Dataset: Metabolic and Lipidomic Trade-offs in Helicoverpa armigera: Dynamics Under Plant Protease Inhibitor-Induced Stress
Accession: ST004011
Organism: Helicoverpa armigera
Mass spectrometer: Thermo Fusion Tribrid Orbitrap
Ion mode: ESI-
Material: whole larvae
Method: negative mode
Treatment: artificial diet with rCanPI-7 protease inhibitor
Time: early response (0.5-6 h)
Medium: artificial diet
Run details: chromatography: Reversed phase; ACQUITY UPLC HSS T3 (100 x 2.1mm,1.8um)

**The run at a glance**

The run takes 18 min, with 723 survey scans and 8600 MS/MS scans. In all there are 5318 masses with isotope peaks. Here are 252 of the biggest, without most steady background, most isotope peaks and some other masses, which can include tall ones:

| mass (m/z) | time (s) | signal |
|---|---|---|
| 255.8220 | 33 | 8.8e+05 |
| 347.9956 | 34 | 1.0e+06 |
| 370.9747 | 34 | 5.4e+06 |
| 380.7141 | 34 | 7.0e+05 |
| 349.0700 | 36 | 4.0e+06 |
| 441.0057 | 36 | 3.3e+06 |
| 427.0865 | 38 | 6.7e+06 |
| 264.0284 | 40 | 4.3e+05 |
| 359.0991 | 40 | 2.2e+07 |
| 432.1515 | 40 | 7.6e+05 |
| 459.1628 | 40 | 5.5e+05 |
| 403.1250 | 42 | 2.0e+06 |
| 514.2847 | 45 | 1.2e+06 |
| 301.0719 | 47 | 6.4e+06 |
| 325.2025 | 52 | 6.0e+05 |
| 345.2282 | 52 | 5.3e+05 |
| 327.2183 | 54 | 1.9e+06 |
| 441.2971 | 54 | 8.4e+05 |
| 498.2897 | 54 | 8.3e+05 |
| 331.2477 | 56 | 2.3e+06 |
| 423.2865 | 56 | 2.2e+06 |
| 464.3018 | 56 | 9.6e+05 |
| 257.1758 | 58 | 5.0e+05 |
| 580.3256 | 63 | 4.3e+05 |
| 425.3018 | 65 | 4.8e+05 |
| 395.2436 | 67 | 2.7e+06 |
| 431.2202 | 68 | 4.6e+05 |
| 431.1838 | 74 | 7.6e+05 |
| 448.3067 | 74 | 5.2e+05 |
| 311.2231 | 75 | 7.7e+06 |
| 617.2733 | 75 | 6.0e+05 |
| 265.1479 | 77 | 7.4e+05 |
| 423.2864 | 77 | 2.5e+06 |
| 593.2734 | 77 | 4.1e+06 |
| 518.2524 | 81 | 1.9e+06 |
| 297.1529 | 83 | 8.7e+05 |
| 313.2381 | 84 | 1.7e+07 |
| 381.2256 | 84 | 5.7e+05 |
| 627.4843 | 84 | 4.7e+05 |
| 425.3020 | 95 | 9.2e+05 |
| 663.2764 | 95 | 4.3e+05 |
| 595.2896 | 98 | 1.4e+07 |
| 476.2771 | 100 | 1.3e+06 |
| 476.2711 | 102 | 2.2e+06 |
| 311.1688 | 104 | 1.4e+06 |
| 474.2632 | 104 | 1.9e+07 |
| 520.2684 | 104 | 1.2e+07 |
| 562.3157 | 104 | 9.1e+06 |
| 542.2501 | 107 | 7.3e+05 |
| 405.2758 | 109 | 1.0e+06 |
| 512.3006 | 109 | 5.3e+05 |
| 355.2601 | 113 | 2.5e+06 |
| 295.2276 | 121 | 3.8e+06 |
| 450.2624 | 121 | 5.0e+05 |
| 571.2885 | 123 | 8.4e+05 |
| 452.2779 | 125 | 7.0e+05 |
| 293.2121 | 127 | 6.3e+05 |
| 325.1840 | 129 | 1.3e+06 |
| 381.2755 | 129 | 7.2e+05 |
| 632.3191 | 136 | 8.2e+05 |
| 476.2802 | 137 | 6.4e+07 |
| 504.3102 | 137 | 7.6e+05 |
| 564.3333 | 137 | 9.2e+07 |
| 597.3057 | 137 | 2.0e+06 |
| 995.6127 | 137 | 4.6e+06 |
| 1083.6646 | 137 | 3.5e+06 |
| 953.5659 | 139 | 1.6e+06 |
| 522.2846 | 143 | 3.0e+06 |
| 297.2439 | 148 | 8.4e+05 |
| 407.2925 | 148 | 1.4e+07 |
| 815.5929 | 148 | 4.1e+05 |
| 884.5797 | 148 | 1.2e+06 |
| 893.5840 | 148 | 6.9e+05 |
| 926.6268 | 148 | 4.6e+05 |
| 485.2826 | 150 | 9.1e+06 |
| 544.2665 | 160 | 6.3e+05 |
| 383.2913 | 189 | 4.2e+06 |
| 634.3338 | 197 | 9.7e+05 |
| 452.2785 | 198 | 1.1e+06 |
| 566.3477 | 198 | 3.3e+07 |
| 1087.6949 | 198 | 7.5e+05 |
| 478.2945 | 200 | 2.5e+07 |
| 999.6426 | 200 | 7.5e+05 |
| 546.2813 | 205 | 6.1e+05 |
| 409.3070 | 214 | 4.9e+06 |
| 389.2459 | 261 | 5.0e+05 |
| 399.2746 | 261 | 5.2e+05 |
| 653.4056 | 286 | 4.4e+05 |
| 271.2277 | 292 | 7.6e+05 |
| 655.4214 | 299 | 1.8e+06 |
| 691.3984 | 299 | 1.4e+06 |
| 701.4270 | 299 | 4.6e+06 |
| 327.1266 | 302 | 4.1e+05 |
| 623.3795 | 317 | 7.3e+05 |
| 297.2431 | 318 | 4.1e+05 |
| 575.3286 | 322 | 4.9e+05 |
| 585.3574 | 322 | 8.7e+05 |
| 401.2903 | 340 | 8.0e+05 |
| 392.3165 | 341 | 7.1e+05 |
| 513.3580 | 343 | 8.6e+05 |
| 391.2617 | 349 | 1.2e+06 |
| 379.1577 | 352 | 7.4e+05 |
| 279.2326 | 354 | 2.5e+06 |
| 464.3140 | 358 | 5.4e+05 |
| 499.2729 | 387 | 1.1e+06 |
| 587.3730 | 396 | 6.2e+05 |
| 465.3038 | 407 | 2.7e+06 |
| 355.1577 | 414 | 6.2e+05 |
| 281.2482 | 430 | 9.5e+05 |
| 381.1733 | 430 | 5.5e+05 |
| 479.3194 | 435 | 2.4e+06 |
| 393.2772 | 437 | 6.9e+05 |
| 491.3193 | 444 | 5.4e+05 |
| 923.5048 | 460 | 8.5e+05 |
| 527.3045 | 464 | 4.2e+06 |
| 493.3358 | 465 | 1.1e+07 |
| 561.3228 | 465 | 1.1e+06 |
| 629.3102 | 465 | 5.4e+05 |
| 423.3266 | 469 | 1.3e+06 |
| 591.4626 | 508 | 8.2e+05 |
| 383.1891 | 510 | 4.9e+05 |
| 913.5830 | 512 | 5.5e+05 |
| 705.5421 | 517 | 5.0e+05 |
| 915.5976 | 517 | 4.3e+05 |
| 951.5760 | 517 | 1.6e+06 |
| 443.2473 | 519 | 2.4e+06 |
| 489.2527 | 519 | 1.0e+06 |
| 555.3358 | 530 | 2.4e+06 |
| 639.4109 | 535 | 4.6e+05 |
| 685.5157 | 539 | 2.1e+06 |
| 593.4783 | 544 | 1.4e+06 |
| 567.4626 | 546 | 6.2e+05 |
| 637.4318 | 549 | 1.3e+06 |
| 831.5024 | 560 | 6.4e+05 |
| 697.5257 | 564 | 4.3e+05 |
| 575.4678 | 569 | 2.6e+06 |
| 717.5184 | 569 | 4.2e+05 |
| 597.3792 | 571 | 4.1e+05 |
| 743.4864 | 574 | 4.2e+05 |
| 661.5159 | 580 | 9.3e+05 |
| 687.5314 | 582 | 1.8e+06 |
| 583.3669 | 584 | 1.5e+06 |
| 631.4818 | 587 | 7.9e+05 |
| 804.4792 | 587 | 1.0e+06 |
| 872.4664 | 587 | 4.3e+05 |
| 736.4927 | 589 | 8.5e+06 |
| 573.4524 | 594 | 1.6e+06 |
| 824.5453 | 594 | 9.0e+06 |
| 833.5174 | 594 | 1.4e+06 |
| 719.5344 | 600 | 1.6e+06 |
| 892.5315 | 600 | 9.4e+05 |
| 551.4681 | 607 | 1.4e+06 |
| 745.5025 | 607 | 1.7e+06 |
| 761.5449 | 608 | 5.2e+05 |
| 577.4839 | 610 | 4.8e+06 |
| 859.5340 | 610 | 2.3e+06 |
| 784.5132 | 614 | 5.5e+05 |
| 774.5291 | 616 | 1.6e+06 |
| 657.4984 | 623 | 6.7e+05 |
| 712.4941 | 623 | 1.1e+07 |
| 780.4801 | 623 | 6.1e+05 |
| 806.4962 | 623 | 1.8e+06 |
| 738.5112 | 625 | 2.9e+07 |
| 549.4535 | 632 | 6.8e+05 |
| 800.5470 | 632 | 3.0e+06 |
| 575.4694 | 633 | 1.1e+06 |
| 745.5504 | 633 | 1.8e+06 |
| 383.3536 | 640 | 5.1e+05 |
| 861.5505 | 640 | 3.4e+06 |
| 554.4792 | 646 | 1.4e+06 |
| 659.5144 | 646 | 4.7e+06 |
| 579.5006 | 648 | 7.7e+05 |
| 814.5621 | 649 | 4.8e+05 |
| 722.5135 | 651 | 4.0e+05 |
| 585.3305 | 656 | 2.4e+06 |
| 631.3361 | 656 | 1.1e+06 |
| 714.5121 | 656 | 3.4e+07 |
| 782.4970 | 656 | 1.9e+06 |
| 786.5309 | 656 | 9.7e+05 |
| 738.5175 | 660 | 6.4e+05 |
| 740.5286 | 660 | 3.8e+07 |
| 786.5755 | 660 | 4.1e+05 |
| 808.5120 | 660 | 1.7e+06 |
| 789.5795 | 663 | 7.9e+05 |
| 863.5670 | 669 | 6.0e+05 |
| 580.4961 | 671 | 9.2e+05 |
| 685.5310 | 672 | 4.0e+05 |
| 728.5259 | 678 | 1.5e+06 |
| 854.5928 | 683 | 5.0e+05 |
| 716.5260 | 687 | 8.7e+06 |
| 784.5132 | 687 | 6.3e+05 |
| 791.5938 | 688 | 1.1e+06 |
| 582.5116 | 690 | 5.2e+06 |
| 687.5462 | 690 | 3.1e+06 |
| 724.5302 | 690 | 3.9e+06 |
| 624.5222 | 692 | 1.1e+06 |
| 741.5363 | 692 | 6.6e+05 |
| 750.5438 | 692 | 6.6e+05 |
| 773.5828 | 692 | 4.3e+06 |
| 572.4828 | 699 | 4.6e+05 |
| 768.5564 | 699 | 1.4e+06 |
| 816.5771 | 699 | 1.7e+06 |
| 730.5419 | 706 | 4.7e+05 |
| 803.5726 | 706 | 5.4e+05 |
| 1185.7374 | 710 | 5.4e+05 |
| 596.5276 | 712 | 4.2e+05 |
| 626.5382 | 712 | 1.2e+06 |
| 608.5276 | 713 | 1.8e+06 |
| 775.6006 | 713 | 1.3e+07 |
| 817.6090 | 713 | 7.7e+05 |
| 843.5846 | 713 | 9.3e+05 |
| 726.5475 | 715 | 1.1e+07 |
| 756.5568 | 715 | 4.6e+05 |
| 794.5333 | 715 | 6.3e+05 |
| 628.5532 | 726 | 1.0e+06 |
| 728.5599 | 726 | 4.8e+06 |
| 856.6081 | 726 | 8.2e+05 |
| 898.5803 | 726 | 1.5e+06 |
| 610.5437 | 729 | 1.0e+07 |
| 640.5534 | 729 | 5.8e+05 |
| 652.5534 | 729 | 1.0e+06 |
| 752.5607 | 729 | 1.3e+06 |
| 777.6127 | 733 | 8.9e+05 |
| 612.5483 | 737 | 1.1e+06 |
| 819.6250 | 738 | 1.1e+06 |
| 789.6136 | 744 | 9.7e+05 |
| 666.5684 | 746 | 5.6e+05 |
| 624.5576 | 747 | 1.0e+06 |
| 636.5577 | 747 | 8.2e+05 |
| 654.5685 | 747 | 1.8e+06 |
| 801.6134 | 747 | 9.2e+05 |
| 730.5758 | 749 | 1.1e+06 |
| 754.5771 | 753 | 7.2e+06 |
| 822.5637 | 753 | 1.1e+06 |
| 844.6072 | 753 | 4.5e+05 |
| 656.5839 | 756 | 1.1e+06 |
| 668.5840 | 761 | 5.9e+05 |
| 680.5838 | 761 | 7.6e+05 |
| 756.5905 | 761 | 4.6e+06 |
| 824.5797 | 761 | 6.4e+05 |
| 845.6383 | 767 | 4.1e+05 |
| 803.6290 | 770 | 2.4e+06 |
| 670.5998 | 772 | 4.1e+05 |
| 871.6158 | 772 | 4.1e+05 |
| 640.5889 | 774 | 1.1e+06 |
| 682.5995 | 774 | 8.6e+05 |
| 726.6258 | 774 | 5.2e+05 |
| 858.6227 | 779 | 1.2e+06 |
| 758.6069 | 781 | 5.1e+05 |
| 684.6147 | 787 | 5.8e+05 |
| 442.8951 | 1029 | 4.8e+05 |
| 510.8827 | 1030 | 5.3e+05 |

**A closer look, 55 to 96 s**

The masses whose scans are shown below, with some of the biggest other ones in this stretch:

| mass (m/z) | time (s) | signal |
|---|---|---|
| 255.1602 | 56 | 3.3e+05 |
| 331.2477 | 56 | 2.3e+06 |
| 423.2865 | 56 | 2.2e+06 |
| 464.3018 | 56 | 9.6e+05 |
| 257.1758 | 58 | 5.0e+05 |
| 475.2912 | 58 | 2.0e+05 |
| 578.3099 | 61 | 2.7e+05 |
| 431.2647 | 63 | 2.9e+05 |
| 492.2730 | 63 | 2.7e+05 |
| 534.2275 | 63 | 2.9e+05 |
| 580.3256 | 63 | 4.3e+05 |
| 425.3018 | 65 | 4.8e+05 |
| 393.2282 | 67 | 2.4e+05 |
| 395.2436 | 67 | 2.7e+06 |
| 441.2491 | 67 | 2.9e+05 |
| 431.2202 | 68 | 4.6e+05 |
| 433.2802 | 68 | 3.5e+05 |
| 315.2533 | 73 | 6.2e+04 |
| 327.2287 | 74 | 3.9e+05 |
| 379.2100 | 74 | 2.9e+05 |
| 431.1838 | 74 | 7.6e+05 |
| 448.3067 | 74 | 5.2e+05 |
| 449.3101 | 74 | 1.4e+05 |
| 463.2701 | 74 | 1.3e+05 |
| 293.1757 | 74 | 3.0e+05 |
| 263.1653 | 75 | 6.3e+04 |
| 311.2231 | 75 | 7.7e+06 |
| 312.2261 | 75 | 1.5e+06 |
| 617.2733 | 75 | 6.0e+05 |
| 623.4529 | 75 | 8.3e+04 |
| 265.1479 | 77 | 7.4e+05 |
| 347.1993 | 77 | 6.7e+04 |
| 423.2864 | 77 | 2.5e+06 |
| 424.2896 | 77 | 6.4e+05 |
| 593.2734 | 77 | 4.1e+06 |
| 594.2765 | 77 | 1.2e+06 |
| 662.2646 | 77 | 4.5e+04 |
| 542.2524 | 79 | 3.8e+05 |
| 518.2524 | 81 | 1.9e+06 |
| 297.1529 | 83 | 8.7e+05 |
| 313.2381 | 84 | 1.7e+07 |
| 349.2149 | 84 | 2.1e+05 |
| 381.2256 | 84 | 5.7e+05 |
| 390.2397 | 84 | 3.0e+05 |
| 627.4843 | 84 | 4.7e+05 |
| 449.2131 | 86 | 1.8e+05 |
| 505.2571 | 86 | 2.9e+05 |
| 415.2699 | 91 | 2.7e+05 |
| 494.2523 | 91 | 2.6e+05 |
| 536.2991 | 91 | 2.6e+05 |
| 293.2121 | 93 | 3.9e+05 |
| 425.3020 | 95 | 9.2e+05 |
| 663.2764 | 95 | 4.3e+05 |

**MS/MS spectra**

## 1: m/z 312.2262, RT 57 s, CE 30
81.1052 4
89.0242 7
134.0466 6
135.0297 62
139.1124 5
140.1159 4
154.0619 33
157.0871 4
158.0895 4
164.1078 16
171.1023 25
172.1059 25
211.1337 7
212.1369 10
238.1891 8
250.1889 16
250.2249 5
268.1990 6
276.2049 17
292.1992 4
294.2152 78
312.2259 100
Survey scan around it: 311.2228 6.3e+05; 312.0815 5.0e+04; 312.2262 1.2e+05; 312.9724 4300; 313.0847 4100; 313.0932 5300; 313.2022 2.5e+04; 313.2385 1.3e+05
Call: Ion formula C18H31O4-; adduct and structure open. The selected precursor is its M+1 isotope peak.

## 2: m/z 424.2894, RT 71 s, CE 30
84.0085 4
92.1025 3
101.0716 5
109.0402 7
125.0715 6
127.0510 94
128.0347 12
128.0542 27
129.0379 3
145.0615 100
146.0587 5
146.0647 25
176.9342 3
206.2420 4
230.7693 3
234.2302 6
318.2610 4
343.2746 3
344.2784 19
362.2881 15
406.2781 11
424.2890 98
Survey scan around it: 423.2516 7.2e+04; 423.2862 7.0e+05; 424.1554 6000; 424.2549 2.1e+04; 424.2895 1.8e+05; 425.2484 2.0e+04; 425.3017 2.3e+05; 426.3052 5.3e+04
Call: C23H39N2O5-; most likely C23H40N2O5 as [M-H]-. No structure assigned. Likely class: Carboxylic acids and derivatives. The selected precursor is its M+1 isotope peak.

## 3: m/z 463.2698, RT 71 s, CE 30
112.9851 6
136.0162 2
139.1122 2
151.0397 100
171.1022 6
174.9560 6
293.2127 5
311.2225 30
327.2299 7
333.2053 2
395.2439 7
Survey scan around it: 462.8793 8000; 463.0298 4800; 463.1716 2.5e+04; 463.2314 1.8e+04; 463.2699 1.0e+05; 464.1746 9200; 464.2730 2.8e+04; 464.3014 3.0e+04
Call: Ion formula C26H39O7-; adduct and structure open.
Fragment ions:
  395.2439 C22H35O6- loss of C4H4O
  311.2225 C18H31O4-
  293.2127 C18H29O3-
  171.1022 C9H15O3-
  151.0397 C8H7O3-

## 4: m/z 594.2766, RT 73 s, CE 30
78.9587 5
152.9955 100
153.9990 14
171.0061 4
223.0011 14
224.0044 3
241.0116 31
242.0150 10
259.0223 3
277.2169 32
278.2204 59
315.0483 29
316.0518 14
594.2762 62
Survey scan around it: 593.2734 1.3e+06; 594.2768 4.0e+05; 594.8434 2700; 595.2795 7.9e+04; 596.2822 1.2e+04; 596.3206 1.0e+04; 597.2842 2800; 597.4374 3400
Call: Ion formula C27H46O12P-; adduct and structure open. The selected precursor is its M+1 isotope peak.

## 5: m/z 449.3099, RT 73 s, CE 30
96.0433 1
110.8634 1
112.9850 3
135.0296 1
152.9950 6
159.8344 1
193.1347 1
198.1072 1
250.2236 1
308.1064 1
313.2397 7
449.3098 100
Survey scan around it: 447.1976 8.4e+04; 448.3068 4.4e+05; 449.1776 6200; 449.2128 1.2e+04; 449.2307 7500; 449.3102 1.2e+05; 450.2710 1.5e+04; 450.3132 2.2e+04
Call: Best ion formula, uncertain: C26H42NO5-. The selected precursor is its M+1 isotope peak.

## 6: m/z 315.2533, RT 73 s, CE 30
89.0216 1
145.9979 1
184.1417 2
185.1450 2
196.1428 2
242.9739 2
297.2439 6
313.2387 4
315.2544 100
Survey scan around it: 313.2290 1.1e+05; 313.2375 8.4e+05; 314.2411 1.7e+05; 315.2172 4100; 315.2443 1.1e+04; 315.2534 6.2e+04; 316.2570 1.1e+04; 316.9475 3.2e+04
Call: Tentatively 9,10-Dihydroxystearic acid, CCCCCCCCC(O)C(O)CCCCCCCC(=O)O or a related isomer (C18H36O4, [M-H]-).

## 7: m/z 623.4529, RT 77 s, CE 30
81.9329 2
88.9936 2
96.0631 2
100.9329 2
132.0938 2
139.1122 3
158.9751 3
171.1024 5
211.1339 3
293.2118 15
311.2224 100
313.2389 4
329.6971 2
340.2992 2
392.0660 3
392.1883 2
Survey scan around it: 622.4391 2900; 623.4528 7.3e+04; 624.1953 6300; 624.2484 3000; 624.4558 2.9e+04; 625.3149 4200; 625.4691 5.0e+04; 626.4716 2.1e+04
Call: Ion formula C36H63O8-; adduct and structure open.
Fragment ions:
  313.2389 C18H33O4-
  311.2224 C18H31O4-
  293.2118 C18H29O3-
  171.1024 C9H15O3-

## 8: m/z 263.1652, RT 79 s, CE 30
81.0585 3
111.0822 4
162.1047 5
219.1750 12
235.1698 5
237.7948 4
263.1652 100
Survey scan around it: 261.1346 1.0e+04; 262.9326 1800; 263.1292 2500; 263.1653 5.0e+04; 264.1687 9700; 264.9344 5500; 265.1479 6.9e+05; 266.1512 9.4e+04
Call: Ion formula C16H23O3-; adduct and structure open.
Fragment ions:
  263.1652 C16H23O3- (precursor)
  235.1698 C15H23O2- loss of CO
  219.1750 C15H23O- loss of CO2
  162.1047 C11H14O-•
  111.0822 C7H11O-
Candidates for C16H24O3 [M-H]-, with the chance of each:
  2-(3,5-ditert-butyl-4-hydroxyphenyl)acetic acid, CC(C)(C)c1cc(CC(=O)O)cc(C(C)(C)C)c1O, p=0.14
  other, p=0.86

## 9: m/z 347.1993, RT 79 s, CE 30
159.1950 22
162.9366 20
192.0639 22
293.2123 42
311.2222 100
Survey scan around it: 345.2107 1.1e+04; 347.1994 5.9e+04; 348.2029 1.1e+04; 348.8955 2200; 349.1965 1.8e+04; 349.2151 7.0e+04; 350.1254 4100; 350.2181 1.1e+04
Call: Ion formula C18H32ClO4-; adduct and structure open.
Fragment ions:
  311.2222 C18H31O4- loss of HCl
  293.2123 C18H29O3-

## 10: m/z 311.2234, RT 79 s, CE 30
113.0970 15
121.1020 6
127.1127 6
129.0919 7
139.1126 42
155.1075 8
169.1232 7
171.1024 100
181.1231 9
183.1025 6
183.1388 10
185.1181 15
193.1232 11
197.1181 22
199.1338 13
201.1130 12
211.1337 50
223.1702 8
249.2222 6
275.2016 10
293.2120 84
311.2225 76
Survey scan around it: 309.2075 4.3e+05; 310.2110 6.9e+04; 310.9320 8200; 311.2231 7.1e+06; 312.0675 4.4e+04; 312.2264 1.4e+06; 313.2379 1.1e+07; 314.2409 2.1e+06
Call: Appears at about the same time as scan 9, and the two masses fit one molecule, C18H32O4, as [M+Cl]- there and [M-H]- here. That would make the ion C18H31O4-.
Fragment ions:
  311.2225 C18H31O4- (precursor)
  293.2120 C18H29O3- loss of H2O
  275.2016 C18H27O2- loss of 2 H2O
  249.2222 C17H29O- loss of CH2O3
  223.1702 C14H23O2- loss of C4H8O2
  211.1337 C12H19O3-
  201.1130 C10H17O4-
  199.1338 C11H19O3-
  197.1181 C11H17O3-
  193.1232 C12H17O2-
  185.1181 C10H17O3-
  183.1388 C11H19O2-
  183.1025 C10H15O3-
  181.1231 C11H17O2-
  171.1024 C9H15O3-
  169.1232 C10H17O2-
  155.1075 C9H15O2-
  139.1126 C9H15O-
  129.0919 C7H13O2-
  127.1127 C8H15O-
  121.1020 C9H13-
  113.0970 C7H13O-

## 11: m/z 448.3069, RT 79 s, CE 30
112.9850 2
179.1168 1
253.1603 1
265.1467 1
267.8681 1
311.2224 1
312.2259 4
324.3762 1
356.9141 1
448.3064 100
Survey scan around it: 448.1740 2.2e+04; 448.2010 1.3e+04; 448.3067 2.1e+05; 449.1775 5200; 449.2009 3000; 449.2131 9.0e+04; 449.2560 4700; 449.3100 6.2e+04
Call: Best ion formula, uncertain: C26H42NO5-. This scan alone may not settle the call.

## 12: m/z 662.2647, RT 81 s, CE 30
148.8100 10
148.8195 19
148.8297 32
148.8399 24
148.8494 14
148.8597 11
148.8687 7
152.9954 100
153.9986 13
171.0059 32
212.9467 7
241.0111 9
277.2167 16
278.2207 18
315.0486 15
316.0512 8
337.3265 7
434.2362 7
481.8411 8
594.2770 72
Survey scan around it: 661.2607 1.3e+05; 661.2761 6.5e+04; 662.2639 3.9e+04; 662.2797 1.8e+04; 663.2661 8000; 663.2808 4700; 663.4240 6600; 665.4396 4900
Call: Not annotated.

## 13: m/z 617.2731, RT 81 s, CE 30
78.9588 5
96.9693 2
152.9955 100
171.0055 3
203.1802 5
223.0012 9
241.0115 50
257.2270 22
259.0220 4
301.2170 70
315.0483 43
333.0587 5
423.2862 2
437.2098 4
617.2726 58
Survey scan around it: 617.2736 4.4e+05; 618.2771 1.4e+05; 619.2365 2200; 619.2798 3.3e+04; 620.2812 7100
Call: lysophosphatidylinositol; LPI 20:5; C29H47O12P; [M-H]-.
Fragment ions:
  617.2726 C29H46O12P- (precursor)
  333.0587 C9H18O11P-
  315.0483 C9H16O10P-
  301.2170 C20H29O2-
  257.2270 C19H29-
  241.0115 C6H10O8P-
  223.0012 C6H8O7P-
  203.1802 C15H23-
  152.9955 C3H6O5P-
  78.9588 O3P-

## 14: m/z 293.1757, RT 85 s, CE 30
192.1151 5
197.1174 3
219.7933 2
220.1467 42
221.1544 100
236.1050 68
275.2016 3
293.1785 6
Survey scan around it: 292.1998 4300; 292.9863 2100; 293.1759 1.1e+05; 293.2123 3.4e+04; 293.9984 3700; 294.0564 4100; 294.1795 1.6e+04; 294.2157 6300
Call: Formula only (level 4): ion C17H25O4-; adduct uncertain.
Fragment ions:
  293.1785 C17H25O4- (precursor)
  236.1050 C13H16O4-•
  221.1544 C14H21O2- loss of C3H4O2
  220.1467 C14H20O2-•

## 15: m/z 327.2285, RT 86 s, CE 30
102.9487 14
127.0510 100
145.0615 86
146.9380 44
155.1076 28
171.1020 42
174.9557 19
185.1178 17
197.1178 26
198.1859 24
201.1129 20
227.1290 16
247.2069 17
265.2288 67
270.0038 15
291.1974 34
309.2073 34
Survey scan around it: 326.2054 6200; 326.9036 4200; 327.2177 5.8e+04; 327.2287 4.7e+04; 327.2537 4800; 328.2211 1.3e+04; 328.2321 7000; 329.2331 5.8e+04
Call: Likely 5-amino-2-(dodecanoylamino)-5-oxopentanoic acid, CCCCCCCCCCCC(=O)NC(CCC(N)=O)C(=O)O or a close isomer (C17H32N2O4, [M-H]-). Likely class: Carboxylic acids and derivatives. The spectrum may be mixed.
Fragment ions:
  265.2288 C16H29N2O- loss of CH2O3
  227.1290 C12H19O4-
  201.1129 C10H17O4-
  198.1859 C12H24NO-
  197.1178 C11H17O3-
  185.1178 C10H17O3-
  171.1020 C9H15O3-
  155.1076 C9H15O2-
  145.0615 C5H9N2O3-
  127.0510 C5H7N2O2-
Candidates for C17H32N2O4 [M-H]-, with the chance of each:
  5-amino-2-(dodecanoylamino)-5-oxopentanoic acid, CCCCCCCCCCCC(=O)NC(CCC(N)=O)C(=O)O, p=0.42
  other, p=0.58

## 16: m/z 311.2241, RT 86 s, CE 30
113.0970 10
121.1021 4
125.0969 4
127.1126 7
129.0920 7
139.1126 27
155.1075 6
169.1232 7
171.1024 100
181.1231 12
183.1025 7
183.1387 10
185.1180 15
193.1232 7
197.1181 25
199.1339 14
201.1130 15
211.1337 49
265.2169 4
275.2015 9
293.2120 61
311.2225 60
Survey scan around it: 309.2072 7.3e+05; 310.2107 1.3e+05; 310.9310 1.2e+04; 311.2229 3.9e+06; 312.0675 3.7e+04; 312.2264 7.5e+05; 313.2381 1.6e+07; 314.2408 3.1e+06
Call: Elutes with scan 9, and the two masses fit one molecule, C18H32O4, as [M+Cl]- there and [M-H]- here. That would make the ion C18H31O4-.
Fragment ions:
  311.2225 C18H31O4- (precursor)
  293.2120 C18H29O3- loss of H2O
  275.2015 C18H27O2- loss of 2 H2O
  265.2169 C17H29O2- loss of CH2O2
  211.1337 C12H19O3-
  201.1130 C10H17O4-
  199.1339 C11H19O3-
  197.1181 C11H17O3-
  193.1232 C12H17O2-
  185.1180 C10H17O3-
  183.1387 C11H19O2-
  183.1025 C10H15O3-
  181.1231 C11H17O2-
  171.1024 C9H15O3-
  169.1232 C10H17O2-
  155.1075 C9H15O2-
  139.1126 C9H15O-
  129.0920 C7H13O2-
  127.1126 C8H15O-
  125.0969 C8H13O-
  121.1021 C9H13-
  113.0970 C7H13O-

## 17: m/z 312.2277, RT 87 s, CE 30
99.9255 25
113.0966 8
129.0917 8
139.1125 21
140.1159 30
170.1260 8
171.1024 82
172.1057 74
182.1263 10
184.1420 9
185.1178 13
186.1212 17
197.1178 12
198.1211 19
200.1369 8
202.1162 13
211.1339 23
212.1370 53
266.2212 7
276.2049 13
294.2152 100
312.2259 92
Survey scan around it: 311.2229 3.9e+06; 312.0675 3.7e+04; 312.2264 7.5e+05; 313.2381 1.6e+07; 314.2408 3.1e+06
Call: Ion formula C18H31O4-; adduct and structure open. The selected precursor is its M+1 isotope peak.

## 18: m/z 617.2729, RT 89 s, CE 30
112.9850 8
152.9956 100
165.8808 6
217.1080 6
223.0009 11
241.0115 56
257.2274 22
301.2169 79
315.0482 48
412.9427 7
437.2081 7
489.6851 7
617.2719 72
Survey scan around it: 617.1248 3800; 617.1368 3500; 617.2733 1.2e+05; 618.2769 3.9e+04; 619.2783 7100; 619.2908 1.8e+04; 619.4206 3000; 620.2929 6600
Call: Level 3: LPI 20:5 | C29H47O12P | [M-H]-. The chain is known only by its carbons and double bonds.
Fragment ions:
  617.2719 C29H46O12P- (precursor)
  437.2081 C23H34O6P-
  315.0482 C9H16O10P-
  301.2169 C20H29O2-
  257.2274 C19H29-
  241.0115 C6H10O8P-
  223.0009 C6H8O7P-
  217.1080 C10H17O5-
  152.9956 C3H6O5P-

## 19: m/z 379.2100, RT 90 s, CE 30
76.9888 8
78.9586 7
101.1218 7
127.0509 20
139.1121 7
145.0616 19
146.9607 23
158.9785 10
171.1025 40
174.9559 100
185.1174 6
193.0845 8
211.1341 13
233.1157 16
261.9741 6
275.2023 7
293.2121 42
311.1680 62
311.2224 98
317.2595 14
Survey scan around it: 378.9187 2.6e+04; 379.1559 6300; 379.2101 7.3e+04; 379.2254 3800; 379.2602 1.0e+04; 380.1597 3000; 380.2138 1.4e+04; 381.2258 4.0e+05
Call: Appears at about the same time as scan 9, and together they fit one molecule, C18H32O4, as [M+Cl]- there and [M-H+HCOONa]- here. That would make the ion C19H32NaO6-.

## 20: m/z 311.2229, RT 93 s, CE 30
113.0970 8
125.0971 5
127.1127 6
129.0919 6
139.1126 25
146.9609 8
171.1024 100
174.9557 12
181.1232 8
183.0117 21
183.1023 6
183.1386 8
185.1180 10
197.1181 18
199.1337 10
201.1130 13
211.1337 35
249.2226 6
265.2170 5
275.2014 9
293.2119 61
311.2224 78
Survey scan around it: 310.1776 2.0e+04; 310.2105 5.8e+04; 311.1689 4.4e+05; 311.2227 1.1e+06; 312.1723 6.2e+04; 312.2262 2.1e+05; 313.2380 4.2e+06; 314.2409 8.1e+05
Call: This mass peaks at the same time as that of scan 9, and the two masses fit one molecule, C18H32O4, as [M+Cl]- there and [M-H]- here. The ion is then C18H31O4-.
Fragment ions:
  311.2224 C18H31O4- (precursor)
  293.2119 C18H29O3- loss of H2O
  275.2014 C18H27O2- loss of 2 H2O
  265.2170 C17H29O2- loss of CH2O2
  249.2226 C17H29O- loss of CH2O3
  211.1337 C12H19O3-
  201.1130 C10H17O4-
  199.1337 C11H19O3-
  197.1181 C11H17O3-
  185.1180 C10H17O3-
  183.1386 C11H19O2-
  183.1023 C10H15O3-
  181.1232 C11H17O2-
  171.1024 C9H15O3-
  139.1126 C9H15O-
  129.0919 C7H13O2-
  127.1127 C8H15O-
  125.0971 C8H13O-
  113.0970 C7H13O-

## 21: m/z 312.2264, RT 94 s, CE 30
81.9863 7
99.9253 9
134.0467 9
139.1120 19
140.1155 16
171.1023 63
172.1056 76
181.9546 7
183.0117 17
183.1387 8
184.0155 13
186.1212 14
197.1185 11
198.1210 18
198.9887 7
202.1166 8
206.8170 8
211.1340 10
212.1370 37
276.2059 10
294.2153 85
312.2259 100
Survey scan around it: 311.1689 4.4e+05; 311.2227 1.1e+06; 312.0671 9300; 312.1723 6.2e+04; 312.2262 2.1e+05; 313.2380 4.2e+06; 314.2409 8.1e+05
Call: Ion formula C18H31O4-; adduct and structure open. The selected precursor is its M+1 isotope peak.

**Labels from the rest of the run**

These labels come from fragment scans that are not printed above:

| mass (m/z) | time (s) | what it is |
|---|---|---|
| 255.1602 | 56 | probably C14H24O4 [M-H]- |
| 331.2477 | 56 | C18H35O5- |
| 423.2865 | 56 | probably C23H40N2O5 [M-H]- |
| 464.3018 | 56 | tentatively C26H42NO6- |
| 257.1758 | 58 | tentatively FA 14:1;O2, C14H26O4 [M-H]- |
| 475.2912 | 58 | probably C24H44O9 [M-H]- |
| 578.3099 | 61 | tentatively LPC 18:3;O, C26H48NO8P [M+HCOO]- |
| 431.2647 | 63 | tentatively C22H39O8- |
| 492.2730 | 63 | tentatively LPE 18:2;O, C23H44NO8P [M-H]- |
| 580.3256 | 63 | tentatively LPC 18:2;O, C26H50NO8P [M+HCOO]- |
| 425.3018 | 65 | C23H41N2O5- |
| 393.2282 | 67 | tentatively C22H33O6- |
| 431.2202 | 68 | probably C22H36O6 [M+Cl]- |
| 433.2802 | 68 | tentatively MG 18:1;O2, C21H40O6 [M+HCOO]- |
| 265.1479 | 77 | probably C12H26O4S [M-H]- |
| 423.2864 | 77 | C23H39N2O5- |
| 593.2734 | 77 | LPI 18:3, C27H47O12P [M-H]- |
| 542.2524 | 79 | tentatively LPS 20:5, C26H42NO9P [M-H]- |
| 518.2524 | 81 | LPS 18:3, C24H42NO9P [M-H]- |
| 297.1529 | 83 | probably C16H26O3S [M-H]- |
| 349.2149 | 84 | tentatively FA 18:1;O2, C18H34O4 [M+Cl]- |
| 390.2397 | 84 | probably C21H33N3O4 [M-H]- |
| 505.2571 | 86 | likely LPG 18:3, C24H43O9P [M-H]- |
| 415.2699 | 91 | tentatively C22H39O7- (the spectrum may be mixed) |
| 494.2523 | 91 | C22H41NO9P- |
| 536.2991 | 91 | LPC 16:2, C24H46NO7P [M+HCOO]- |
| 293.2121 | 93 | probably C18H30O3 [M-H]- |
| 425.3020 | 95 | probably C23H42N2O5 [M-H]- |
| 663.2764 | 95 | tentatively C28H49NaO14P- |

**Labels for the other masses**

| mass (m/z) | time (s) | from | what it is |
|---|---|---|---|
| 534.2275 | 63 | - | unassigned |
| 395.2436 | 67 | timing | probably [M-H]- of the molecule that gives 431.2202 (C22H36O6) |
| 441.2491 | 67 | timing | probably [M+HCOO]- of the molecule that gives 431.2202 (C22H36O6) |
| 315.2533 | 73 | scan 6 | tentatively 9,10-Dihydroxystearic acid or an isomer, C18H36O4 [M-H]- |
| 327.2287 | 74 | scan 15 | likely 5-amino-2-(dodecanoylamino)-5-oxopentanoic acid or an isomer, C17H32N2O4 [M-H]- (the spectrum may be mixed) |
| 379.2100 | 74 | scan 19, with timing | probably [M-H+HCOONa]- of the molecule that gives 311.2231 (C18H32O4) |
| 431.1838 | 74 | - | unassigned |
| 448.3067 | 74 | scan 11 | tentatively C26H42NO5- |
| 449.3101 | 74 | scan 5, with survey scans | probably an isotope peak of 448.3067 |
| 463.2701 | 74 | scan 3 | C26H39O7- |
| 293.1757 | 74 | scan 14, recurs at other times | C17H25O4- (perhaps background, or a peak's tail) |
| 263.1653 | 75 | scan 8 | C16H23O3- |
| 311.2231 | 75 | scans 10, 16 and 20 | C18H31O4-, which with 347.1993, 379.2100 and 623.4529 fits [M-H]- of C18H32O4 |
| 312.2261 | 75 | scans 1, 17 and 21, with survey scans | probably an isotope peak of 311.2231 |
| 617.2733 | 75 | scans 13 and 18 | LPI 20:5, C29H47O12P [M-H]- |
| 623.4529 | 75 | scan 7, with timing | probably [2M-H]- of the molecule that gives 311.2231 (C18H32O4) |
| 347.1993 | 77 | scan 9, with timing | probably [M+Cl]- of the molecule that gives 311.2231 (C18H32O4) |
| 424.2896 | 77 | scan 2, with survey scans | probably an isotope peak of 423.2864 |
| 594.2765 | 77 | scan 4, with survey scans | probably an isotope peak of 593.2734 |
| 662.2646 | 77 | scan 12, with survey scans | probably an isotope peak of 661.2610 |
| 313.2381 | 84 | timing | probably [M-H]- of the molecule that gives 349.2149 (tentatively FA 18:1;O2) |
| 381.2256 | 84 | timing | probably [M-H+HCOONa]- of the molecule that gives 349.2149 (tentatively FA 18:1;O2) |
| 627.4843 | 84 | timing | probably [2M-H]- of the molecule that gives 349.2149 (tentatively FA 18:1;O2) |
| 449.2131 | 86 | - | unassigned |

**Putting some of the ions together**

- At 68 s, 3 masses probably come from one molecule, C22H36O6: 431.2202 [M+Cl]-, 395.2436 [M-H]- and 441.2491 [M+HCOO]-.
- At 75 s, 4 masses probably come from one molecule, C18H32O4: 311.2231 [M-H]-, 347.1993 [M+Cl]-, 379.2100 [M-H+HCOONa]- and 623.4529 [2M-H]-.
- At 84 s, 4 masses probably come from one molecule, tentatively FA 18:1;O2 (C18H34O4): 349.2149 [M+Cl]-, 313.2381 [M-H]-, 381.2256 [M-H+HCOONa]- and 627.4843 [2M-H]-.